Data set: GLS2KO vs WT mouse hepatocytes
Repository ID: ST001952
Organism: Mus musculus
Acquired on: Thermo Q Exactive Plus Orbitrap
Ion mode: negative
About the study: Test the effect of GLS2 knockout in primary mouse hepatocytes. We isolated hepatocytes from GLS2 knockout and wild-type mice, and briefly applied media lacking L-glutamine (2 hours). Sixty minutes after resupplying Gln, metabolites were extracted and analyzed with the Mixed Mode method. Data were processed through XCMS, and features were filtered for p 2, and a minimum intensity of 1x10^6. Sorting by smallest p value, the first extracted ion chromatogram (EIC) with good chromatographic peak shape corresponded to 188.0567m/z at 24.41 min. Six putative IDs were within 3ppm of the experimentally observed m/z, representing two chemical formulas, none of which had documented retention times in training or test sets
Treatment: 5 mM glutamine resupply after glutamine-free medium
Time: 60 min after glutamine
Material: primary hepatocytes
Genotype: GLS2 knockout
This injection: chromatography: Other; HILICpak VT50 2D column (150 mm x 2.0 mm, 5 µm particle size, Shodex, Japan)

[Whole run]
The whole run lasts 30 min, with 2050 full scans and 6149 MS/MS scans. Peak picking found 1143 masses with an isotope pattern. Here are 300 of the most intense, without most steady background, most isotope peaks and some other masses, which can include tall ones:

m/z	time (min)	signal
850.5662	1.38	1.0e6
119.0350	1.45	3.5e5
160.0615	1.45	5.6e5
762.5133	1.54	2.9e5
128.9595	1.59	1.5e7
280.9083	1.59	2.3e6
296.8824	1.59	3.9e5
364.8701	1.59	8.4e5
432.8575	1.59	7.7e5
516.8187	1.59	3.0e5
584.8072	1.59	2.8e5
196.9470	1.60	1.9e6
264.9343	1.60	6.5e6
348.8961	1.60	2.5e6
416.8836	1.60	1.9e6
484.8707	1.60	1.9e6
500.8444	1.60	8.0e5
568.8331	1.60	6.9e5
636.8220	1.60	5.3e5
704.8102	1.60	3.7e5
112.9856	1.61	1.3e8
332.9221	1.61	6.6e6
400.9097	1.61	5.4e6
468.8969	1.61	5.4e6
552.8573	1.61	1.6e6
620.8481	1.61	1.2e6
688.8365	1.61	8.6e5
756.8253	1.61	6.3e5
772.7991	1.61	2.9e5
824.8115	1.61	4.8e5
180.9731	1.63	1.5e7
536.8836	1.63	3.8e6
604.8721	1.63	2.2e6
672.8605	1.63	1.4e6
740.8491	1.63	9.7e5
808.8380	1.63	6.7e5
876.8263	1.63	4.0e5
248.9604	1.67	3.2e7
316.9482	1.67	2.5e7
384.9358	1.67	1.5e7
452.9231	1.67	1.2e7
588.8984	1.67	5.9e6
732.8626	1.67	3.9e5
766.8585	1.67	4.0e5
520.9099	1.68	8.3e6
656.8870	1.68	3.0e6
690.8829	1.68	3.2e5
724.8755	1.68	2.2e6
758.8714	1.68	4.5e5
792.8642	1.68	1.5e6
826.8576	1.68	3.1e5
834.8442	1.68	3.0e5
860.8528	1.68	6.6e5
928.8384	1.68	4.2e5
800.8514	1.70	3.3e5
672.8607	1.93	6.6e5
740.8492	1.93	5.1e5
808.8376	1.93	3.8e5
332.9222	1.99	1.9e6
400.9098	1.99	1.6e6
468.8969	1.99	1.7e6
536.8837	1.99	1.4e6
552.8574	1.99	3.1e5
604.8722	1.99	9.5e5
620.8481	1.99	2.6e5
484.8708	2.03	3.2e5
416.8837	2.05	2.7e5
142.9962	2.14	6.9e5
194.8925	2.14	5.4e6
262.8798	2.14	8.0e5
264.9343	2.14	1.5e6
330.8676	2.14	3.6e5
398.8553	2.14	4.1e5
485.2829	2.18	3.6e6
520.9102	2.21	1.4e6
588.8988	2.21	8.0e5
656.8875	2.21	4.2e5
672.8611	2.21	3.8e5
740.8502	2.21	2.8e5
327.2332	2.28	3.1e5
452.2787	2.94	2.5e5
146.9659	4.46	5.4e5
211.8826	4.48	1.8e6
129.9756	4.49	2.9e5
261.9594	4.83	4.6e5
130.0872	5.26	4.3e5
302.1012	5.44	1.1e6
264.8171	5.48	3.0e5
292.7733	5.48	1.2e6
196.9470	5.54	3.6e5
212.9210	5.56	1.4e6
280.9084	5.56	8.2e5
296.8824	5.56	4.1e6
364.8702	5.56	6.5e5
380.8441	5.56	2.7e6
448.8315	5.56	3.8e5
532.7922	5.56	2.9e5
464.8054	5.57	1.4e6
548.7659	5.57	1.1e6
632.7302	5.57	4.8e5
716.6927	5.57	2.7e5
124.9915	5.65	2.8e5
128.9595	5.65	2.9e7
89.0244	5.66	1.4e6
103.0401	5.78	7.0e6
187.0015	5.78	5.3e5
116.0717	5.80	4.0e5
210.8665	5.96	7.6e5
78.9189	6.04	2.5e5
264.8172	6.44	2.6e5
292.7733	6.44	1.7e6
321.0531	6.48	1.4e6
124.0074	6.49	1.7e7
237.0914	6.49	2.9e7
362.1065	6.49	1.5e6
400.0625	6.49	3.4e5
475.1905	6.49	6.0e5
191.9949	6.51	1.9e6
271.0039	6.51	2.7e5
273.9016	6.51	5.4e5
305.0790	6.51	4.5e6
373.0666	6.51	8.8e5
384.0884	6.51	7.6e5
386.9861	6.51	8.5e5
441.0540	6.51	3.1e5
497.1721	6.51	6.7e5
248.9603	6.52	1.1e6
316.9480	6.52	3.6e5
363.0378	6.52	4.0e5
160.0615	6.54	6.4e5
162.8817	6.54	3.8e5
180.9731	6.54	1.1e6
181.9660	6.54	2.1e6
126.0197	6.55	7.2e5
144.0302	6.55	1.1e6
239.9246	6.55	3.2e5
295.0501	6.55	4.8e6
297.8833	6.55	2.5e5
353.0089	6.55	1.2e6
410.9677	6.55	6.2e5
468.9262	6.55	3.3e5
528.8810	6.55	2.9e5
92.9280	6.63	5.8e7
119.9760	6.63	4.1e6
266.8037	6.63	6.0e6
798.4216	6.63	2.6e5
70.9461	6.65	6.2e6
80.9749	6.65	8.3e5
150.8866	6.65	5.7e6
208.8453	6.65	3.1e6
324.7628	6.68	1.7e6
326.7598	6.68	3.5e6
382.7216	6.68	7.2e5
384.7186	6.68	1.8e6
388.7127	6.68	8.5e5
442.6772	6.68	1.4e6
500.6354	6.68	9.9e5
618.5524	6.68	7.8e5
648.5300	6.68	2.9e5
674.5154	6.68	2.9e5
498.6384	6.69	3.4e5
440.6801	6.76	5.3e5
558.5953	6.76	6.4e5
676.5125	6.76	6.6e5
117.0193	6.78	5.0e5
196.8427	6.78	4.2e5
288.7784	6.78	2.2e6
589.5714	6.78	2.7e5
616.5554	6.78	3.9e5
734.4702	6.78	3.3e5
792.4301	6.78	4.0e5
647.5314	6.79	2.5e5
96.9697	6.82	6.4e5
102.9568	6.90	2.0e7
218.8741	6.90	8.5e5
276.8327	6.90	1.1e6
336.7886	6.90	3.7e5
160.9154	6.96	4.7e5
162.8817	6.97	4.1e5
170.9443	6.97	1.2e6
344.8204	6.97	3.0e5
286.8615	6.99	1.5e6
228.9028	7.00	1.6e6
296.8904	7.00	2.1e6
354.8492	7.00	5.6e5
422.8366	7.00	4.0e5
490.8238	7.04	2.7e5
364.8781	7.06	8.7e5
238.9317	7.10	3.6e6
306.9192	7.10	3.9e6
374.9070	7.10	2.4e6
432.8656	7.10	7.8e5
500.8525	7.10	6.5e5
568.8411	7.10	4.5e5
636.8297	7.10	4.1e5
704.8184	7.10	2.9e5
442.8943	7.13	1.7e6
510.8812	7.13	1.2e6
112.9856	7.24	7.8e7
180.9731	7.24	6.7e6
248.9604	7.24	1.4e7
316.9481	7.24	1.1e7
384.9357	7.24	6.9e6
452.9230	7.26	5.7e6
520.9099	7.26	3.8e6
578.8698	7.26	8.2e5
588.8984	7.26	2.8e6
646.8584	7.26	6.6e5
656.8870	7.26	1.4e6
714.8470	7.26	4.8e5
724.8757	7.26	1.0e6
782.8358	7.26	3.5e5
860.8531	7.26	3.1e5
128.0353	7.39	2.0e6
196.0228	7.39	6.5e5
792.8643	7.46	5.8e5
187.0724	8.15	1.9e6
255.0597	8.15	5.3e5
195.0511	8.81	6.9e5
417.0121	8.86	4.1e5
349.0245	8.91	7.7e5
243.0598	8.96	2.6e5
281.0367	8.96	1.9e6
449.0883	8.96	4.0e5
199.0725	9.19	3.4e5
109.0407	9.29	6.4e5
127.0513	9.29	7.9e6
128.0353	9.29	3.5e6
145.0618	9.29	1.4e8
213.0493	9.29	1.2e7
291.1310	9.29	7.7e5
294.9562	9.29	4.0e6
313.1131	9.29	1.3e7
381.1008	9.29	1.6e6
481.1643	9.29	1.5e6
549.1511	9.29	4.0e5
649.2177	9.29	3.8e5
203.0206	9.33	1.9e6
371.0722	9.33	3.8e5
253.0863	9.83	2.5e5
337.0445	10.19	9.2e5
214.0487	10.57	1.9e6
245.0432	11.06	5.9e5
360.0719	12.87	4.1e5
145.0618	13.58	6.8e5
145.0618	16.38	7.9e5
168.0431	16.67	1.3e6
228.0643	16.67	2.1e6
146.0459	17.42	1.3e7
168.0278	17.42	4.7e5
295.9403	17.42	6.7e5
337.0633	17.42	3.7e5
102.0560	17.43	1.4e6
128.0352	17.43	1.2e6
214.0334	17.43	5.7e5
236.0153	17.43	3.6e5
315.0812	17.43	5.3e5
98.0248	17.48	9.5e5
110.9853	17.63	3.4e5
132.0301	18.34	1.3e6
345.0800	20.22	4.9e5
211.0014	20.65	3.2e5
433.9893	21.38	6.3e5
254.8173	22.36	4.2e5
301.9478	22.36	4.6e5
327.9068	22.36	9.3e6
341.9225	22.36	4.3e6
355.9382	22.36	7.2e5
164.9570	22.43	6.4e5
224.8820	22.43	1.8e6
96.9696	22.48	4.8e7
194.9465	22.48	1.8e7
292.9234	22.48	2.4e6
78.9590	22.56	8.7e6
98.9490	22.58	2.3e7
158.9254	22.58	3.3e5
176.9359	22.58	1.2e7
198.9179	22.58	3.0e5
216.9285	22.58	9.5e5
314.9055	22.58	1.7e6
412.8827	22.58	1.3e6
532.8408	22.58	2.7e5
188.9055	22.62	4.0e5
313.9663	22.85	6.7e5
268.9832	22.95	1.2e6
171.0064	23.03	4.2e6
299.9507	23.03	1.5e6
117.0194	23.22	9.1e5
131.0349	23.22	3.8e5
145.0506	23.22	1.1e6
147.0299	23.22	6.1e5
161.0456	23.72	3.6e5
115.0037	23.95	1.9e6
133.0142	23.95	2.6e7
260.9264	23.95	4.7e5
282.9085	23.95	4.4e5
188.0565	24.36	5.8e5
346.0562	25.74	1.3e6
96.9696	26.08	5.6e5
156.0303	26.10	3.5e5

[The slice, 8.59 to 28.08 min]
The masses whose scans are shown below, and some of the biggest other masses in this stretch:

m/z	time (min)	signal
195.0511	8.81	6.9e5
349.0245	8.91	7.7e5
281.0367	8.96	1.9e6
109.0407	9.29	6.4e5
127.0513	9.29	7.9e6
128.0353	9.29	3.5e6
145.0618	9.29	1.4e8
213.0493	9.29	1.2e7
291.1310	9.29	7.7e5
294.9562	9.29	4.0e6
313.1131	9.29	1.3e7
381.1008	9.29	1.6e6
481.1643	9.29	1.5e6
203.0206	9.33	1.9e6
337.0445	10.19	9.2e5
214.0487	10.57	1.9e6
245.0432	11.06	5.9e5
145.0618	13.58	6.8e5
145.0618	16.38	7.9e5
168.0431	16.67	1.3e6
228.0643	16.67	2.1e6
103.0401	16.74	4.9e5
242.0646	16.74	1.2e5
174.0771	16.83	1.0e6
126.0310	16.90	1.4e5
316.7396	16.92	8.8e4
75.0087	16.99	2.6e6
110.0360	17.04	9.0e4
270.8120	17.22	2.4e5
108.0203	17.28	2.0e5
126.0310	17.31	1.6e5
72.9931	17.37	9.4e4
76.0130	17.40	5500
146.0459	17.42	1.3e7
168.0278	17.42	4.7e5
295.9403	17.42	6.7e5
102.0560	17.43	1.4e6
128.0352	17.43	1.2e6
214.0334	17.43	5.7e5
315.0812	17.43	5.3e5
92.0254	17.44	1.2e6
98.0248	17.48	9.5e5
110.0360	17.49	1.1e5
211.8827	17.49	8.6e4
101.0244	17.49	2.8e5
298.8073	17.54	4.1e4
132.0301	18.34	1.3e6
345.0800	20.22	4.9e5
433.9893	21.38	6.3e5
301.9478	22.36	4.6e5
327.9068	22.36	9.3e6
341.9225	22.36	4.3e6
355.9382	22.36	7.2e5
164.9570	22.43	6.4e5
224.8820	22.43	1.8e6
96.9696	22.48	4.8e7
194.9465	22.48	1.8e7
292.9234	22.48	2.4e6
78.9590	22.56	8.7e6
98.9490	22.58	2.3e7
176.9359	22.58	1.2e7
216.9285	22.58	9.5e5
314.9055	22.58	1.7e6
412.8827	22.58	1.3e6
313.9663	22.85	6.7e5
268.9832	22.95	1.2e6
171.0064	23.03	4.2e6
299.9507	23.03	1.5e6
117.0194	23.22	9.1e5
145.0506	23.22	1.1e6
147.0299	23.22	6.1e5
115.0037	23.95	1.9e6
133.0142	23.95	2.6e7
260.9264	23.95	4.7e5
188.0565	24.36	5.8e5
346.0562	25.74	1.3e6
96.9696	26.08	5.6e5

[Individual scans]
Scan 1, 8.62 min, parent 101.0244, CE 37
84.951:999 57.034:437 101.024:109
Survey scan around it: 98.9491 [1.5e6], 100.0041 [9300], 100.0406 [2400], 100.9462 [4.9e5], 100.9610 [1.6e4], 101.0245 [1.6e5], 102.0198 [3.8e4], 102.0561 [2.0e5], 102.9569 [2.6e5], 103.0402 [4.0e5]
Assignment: Likely formula C4H6O3 ([M-H]-, ion C4H5O3-). The spectrum may be mixed.

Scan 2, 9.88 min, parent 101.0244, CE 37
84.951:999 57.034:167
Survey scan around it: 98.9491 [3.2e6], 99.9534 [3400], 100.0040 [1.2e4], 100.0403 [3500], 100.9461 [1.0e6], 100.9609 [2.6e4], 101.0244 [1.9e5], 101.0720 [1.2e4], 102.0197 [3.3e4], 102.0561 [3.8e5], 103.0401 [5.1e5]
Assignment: Likely formula C4H6O3 ([M-H]-, ion C4H5O3-). The spectrum may be mixed.

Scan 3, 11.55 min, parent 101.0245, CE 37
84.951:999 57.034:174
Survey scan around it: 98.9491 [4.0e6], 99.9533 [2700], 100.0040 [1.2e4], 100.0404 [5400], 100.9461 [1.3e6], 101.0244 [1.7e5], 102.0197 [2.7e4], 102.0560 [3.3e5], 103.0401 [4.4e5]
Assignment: Likely formula C4H6O3 ([M-H]-, ion C4H5O3-). The spectrum may be mixed.

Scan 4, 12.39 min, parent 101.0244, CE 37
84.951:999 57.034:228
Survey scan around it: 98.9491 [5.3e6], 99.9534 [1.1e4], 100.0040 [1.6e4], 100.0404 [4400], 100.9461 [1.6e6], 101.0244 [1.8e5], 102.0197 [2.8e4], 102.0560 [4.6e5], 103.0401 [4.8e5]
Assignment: Likely formula C4H6O3 ([M-H]-, ion C4H5O3-). The spectrum may be mixed.

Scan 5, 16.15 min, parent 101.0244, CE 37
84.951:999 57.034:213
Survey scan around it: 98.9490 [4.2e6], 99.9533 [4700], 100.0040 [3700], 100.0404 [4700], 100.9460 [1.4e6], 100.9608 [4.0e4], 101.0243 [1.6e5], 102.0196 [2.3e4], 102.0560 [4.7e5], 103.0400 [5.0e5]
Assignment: Likely formula C4H6O3 ([M-H]-, ion C4H5O3-). The spectrum may be mixed.

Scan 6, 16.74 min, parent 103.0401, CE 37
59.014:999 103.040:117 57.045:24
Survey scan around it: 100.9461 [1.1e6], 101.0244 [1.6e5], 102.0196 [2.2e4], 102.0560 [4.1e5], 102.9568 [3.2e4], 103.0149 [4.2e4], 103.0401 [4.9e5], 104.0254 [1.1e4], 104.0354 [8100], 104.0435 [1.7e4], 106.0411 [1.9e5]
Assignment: The ion is C4H7O3-.

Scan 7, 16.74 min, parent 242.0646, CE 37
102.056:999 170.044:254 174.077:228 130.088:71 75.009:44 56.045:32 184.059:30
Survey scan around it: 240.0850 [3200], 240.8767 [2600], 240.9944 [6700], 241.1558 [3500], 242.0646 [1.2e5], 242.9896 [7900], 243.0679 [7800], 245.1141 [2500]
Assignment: Likely formula C7H13NO4 ([M-H+HCOONa]-, ion C8H13NNaO6-). Likely class: Carboxylic acids and derivatives. Another ion of the same compound would help confirm this.

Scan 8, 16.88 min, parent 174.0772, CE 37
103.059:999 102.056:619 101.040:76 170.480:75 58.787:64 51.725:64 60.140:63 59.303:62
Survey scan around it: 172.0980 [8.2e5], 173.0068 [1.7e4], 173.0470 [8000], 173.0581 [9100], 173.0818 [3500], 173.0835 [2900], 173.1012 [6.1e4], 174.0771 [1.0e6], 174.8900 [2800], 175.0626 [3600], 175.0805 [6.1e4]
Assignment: Likely formula C7H13NO4 ([M-H]-, ion C7H12NO4-). Much of the strong signal is not assigned to this ion.

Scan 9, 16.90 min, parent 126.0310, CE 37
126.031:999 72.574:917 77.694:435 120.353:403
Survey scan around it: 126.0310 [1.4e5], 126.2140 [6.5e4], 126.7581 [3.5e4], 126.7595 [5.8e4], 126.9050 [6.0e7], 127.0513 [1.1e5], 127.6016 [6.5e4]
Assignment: Best ion formula, uncertain: C4H4N3O2-. Another ion of the same compound would help confirm this. Much of the strong signal is not assigned to this ion.

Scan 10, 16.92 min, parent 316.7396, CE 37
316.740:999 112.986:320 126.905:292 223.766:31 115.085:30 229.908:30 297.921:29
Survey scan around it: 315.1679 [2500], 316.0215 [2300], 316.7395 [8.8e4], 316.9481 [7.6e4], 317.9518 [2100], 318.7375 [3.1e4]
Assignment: Reads as inorganic or metal-containing ion.

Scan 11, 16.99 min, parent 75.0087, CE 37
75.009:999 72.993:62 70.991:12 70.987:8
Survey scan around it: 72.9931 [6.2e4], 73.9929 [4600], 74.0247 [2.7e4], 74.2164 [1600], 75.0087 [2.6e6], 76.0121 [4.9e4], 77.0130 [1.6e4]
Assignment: The ion is C2H3O3-.

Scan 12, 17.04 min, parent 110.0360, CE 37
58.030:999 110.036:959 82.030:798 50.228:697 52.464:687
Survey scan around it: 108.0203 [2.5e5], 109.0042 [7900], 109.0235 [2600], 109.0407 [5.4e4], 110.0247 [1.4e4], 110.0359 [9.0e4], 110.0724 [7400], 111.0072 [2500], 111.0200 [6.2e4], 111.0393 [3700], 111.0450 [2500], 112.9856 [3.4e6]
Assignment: Likely formula C4H5N3O ([M-H]-, ion C4H4N3O-).

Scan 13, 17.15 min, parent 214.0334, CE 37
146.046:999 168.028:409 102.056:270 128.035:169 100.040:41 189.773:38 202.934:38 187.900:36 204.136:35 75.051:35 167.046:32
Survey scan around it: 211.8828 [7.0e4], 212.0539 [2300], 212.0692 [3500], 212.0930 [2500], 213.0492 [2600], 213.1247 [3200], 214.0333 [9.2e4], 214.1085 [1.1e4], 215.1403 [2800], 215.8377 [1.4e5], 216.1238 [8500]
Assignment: The ion is C6H9NNaO6-. Another ion of the same compound would help confirm this.

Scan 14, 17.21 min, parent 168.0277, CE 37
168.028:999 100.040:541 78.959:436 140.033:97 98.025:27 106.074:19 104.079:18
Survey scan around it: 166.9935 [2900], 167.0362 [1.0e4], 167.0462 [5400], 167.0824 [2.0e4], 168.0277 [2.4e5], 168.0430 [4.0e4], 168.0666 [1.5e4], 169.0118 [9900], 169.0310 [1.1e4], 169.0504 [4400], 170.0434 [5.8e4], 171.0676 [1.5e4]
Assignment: Appears at about the same time as scan 13, whose fragments include this mass, so it may be a piece broken off in the ion source. Going by this scan only: [M+Na-2H]- of C5H9NO4, probably glutamic acid, NC(CCC(=O)O)C(=O)O. Another ion of the same compound would help confirm this.

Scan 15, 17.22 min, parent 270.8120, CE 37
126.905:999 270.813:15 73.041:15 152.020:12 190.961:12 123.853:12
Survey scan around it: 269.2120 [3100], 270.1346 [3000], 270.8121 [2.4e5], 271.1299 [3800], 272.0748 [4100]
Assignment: Reads as inorganic or metal-containing ion.

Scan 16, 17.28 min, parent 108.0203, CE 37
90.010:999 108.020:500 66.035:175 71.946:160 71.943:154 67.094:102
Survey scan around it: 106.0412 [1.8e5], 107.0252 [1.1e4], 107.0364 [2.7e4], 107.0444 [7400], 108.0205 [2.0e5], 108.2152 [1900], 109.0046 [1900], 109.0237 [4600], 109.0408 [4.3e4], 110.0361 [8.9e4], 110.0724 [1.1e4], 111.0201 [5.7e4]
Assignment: Likely formula C4H3N3O ([M-H]-, ion C4H2N3O-).
Structure candidates for C4H3N3O [M-H]-, most likely first: N#CCC(C#N)=NO (in silico): 15% | 2-[amino(hydroxy)methylidene]propanedinitrile, N#CC(C#N)=C(N)O: 14% | 2-[(hydroxyamino)methylidene]propanedinitrile, N#CC(C#N)=CNO: 3% | something else: 68%

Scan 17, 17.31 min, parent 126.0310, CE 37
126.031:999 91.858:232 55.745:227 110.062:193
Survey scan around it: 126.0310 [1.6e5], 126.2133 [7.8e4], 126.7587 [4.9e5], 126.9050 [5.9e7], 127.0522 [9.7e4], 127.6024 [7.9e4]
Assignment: Best ion formula, uncertain: C4H4N3O2-. Another ion of the same compound would help confirm this.

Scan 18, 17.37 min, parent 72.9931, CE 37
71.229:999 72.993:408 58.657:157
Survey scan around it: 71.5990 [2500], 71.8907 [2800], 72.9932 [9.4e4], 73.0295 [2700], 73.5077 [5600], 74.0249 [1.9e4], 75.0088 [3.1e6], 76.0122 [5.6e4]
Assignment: The ion is C2HO3-. May be an in-source fragment. Much of the strong signal is not assigned to this ion.

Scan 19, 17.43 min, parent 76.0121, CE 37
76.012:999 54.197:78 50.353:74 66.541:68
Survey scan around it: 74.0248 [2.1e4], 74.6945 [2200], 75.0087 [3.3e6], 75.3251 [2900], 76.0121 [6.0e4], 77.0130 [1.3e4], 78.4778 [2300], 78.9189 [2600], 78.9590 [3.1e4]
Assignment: The ion is C2H3O3-. What was isolated is the M+1 isotope of that ion.

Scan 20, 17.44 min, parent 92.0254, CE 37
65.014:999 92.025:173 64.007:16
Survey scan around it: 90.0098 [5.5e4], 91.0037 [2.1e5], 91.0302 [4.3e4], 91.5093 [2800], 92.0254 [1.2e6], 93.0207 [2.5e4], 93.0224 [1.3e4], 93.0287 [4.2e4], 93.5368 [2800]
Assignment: The ion is C4H2N3-. Likely class: Organonitrogen compounds. May be an in-source fragment.

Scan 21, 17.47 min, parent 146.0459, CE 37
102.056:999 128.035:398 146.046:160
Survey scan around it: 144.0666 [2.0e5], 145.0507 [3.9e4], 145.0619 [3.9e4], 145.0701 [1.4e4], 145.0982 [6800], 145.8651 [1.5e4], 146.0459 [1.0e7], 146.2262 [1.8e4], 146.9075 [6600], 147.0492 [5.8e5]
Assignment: This mass peaks at the same time as that of scan 14, and the two masses fit one molecule, C5H9NO4, as [M+Na-2H]- there and [M-H]- here. Fragment formulas: 128.035 C5H6NO3-, 102.056 C4H8NO2-. [M-H]- of C5H9NO4: glutamic acid, NC(CCC(=O)O)C(=O)O.
Structure candidates for C5H9NO4 [M-H]-, most likely first: glutamic acid, NC(CCC(=O)O)C(=O)O: 96% | something else: 4%

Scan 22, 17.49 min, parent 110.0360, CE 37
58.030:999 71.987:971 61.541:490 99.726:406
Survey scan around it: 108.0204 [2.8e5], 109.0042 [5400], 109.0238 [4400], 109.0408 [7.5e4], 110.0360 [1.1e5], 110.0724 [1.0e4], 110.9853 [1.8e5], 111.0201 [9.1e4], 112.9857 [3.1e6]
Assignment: The ion is C4H4N3O-. Another ion of the same compound would help confirm this. Much of the strong signal is not assigned to this ion.

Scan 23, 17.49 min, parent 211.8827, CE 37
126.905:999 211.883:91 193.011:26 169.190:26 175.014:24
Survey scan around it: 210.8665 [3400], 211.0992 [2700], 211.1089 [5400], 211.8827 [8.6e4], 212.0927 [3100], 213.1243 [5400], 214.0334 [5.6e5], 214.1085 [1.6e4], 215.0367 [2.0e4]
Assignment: Reads as inorganic or metal-containing ion.

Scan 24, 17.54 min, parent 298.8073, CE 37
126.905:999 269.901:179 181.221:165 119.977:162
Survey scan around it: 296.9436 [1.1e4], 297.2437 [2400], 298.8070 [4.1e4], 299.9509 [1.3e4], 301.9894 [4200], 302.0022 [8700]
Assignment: Reads as inorganic or metal-containing ion.

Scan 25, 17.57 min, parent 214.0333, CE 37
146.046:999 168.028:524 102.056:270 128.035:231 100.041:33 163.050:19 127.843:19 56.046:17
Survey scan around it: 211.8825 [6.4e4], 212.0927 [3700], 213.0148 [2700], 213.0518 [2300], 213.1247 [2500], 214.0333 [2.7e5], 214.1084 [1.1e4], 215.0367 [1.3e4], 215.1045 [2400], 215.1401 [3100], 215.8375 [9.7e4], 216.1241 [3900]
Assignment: This mass peaks at the same time as that of scan 14, and together they fit one molecule, C5H9NO4, as [M+Na-2H]- there and [M-H+HCOONa]- here. That would make the ion C6H9NNaO6-.

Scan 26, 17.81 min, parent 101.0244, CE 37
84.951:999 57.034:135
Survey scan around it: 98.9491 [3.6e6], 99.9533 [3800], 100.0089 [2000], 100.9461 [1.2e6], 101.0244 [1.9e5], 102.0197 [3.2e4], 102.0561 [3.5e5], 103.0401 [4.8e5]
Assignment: Likely formula C4H6O3 ([M-H]-, ion C4H5O3-). The spectrum may be mixed.

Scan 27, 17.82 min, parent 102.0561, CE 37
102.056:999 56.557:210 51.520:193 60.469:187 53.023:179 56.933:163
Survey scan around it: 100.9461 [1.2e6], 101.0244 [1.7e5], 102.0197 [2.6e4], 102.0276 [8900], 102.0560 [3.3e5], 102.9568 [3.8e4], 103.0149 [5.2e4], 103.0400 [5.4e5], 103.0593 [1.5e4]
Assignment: The ion is C4H8NO2-. May be an in-source fragment.

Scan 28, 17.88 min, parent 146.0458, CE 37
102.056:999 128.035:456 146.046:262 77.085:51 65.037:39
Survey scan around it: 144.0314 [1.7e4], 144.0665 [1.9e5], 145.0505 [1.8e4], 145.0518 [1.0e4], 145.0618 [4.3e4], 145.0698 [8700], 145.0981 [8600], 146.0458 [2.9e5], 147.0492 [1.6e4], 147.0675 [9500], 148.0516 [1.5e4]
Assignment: This mass peaks at the same time as that of scan 14, and together they fit one molecule, C5H9NO4, as [M+Na-2H]- there and [M-H]- here. That would make the ion C5H8NO4-.
Structure candidates for C5H9NO4 [M-H]-, most likely first: glutamic acid, NC(CCC(=O)O)C(=O)O: 17% | threo-beta-Methylaspartic acid, CC(C(=O)O)C(N)C(=O)O: 6% | 3-Aminopentanedioic acid, NC(CC(=O)O)CC(=O)O: 3% | something else: 74%

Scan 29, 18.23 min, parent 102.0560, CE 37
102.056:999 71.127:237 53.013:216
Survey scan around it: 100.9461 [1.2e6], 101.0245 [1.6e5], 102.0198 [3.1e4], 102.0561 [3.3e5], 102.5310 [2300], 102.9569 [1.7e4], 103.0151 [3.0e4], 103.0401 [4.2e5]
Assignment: The ion is C4H8NO2-. May be an in-source fragment.

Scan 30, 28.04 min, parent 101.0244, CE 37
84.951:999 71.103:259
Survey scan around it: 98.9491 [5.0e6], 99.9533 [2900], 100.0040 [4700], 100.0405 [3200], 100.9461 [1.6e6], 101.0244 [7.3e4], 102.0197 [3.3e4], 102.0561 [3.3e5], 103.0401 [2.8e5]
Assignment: Best ion formula, uncertain: C4H5O3-. The spectrum may be mixed.

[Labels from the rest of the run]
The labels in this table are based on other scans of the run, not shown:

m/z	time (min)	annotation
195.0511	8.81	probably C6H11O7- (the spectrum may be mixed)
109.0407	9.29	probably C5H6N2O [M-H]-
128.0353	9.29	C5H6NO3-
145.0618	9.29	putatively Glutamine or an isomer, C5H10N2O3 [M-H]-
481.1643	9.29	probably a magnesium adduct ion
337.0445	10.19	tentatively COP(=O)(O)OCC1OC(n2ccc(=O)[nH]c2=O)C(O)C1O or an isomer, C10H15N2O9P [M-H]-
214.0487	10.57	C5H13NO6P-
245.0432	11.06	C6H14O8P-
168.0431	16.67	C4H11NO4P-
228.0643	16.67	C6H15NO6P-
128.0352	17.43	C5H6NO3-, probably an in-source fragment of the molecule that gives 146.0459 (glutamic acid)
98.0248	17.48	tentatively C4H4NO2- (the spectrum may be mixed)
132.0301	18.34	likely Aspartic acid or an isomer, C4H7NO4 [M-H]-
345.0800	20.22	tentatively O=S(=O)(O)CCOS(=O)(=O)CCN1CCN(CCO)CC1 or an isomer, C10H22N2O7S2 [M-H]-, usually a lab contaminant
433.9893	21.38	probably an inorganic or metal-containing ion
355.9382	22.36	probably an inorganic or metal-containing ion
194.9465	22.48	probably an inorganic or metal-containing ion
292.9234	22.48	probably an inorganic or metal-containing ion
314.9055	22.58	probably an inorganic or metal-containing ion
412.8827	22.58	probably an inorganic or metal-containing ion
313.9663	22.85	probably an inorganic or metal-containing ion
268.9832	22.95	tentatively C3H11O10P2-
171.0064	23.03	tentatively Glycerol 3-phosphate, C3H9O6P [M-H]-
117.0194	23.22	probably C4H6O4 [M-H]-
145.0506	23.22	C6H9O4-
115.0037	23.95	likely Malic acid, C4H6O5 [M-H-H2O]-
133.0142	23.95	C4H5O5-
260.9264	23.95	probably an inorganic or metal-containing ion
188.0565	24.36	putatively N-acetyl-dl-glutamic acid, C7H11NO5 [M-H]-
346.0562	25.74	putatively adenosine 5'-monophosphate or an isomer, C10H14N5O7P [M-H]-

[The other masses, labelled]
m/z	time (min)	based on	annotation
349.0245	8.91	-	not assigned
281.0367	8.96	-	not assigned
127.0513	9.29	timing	probably [M-H-H2O]- of the molecule that gives 145.0618 (putatively Glutamine or an isomer)
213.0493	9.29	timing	probably [M-H+HCOONa]- of the molecule that gives 145.0618 (putatively Glutamine or an isomer)
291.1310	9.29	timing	probably [2M-H]- of the molecule that gives 145.0618 (putatively Glutamine or an isomer)
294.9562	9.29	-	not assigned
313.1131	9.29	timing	probably [2M+Na-2H]- of the molecule that gives 145.0618 (putatively Glutamine or an isomer)
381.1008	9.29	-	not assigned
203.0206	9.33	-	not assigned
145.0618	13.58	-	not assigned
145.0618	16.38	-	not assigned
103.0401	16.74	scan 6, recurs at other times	C4H7O3- (perhaps background, or a peak's tail)
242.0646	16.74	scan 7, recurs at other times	probably C7H13NO4 [M-H+HCOONa]- (perhaps background, or a peak's tail)
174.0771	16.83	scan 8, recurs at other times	probably C7H13NO4 [M-H]- (the spectrum may be mixed) (perhaps background, or a peak's tail)
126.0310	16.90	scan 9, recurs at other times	tentatively C4H4N3O2- (the spectrum may be mixed) (perhaps background, or a peak's tail)
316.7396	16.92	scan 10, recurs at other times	probably an inorganic or metal-containing ion (perhaps background, or a peak's tail)
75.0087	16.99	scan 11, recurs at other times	probably C2H3O3- (perhaps background, or a peak's tail)
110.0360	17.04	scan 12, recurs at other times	probably C4H5N3O [M-H]- (perhaps background, or a peak's tail)
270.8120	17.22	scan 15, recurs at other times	probably an inorganic or metal-containing ion (perhaps background, or a peak's tail)
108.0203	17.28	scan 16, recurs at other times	probably C4H3N3O [M-H]- (perhaps background, or a peak's tail)
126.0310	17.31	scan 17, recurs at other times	tentatively C4H4N3O2- (perhaps background, or a peak's tail)
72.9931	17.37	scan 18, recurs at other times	probably C2HO3- (the spectrum may be mixed) (perhaps background, or a peak's tail)
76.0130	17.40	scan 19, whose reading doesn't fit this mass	not assigned
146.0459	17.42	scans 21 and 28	glutamic acid, C5H9NO4 [M-H]-
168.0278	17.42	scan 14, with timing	probably [M+Na-2H]- of the molecule that gives 146.0459 (glutamic acid)
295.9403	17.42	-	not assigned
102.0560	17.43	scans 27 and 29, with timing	C4H8NO2-, probably an in-source fragment of the molecule that gives 146.0459 (glutamic acid)
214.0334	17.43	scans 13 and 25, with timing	probably [M-H+HCOONa]- of the molecule that gives 146.0459 (glutamic acid)
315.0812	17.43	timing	probably [2M+Na-2H]- of the molecule that gives 146.0459 (glutamic acid)
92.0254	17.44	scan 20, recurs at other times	C4H2N3- (perhaps background, or a peak's tail)
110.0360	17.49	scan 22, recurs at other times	probably C4H4N3O- (the spectrum may be mixed) (perhaps background, or a peak's tail)
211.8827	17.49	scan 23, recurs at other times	probably an inorganic or metal-containing ion (perhaps background, or a peak's tail)
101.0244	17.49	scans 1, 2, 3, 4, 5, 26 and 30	probably C4H6O3 [M-H]- (the spectrum may be mixed)
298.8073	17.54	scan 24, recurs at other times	probably an inorganic or metal-containing ion (perhaps background, or a peak's tail)
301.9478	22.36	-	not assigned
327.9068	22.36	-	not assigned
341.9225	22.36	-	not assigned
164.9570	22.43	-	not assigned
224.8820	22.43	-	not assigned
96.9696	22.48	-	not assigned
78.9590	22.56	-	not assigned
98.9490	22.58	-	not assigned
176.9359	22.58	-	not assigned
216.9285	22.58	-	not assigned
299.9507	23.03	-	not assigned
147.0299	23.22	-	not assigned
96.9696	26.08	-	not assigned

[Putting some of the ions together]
- At 9.29 min, 5 masses probably come from one molecule, putatively Glutamine or an isomer (C5H10N2O3): 145.0618 [M-H]-, 213.0493 [M-H+HCOONa]-, 127.0513 [M-H-H2O]-, 291.1310 [2M-H]- and 313.1131 [2M+Na-2H]-.
- At 17.42 min, 6 masses probably come from one molecule, glutamic acid (C5H9NO4): 146.0459 [M-H]-, 168.0278 [M+Na-2H]-, 214.0334 [M-H+HCOONa]-, 315.0812 [2M+Na-2H]-, 102.0560 fragment and 128.0352 fragment.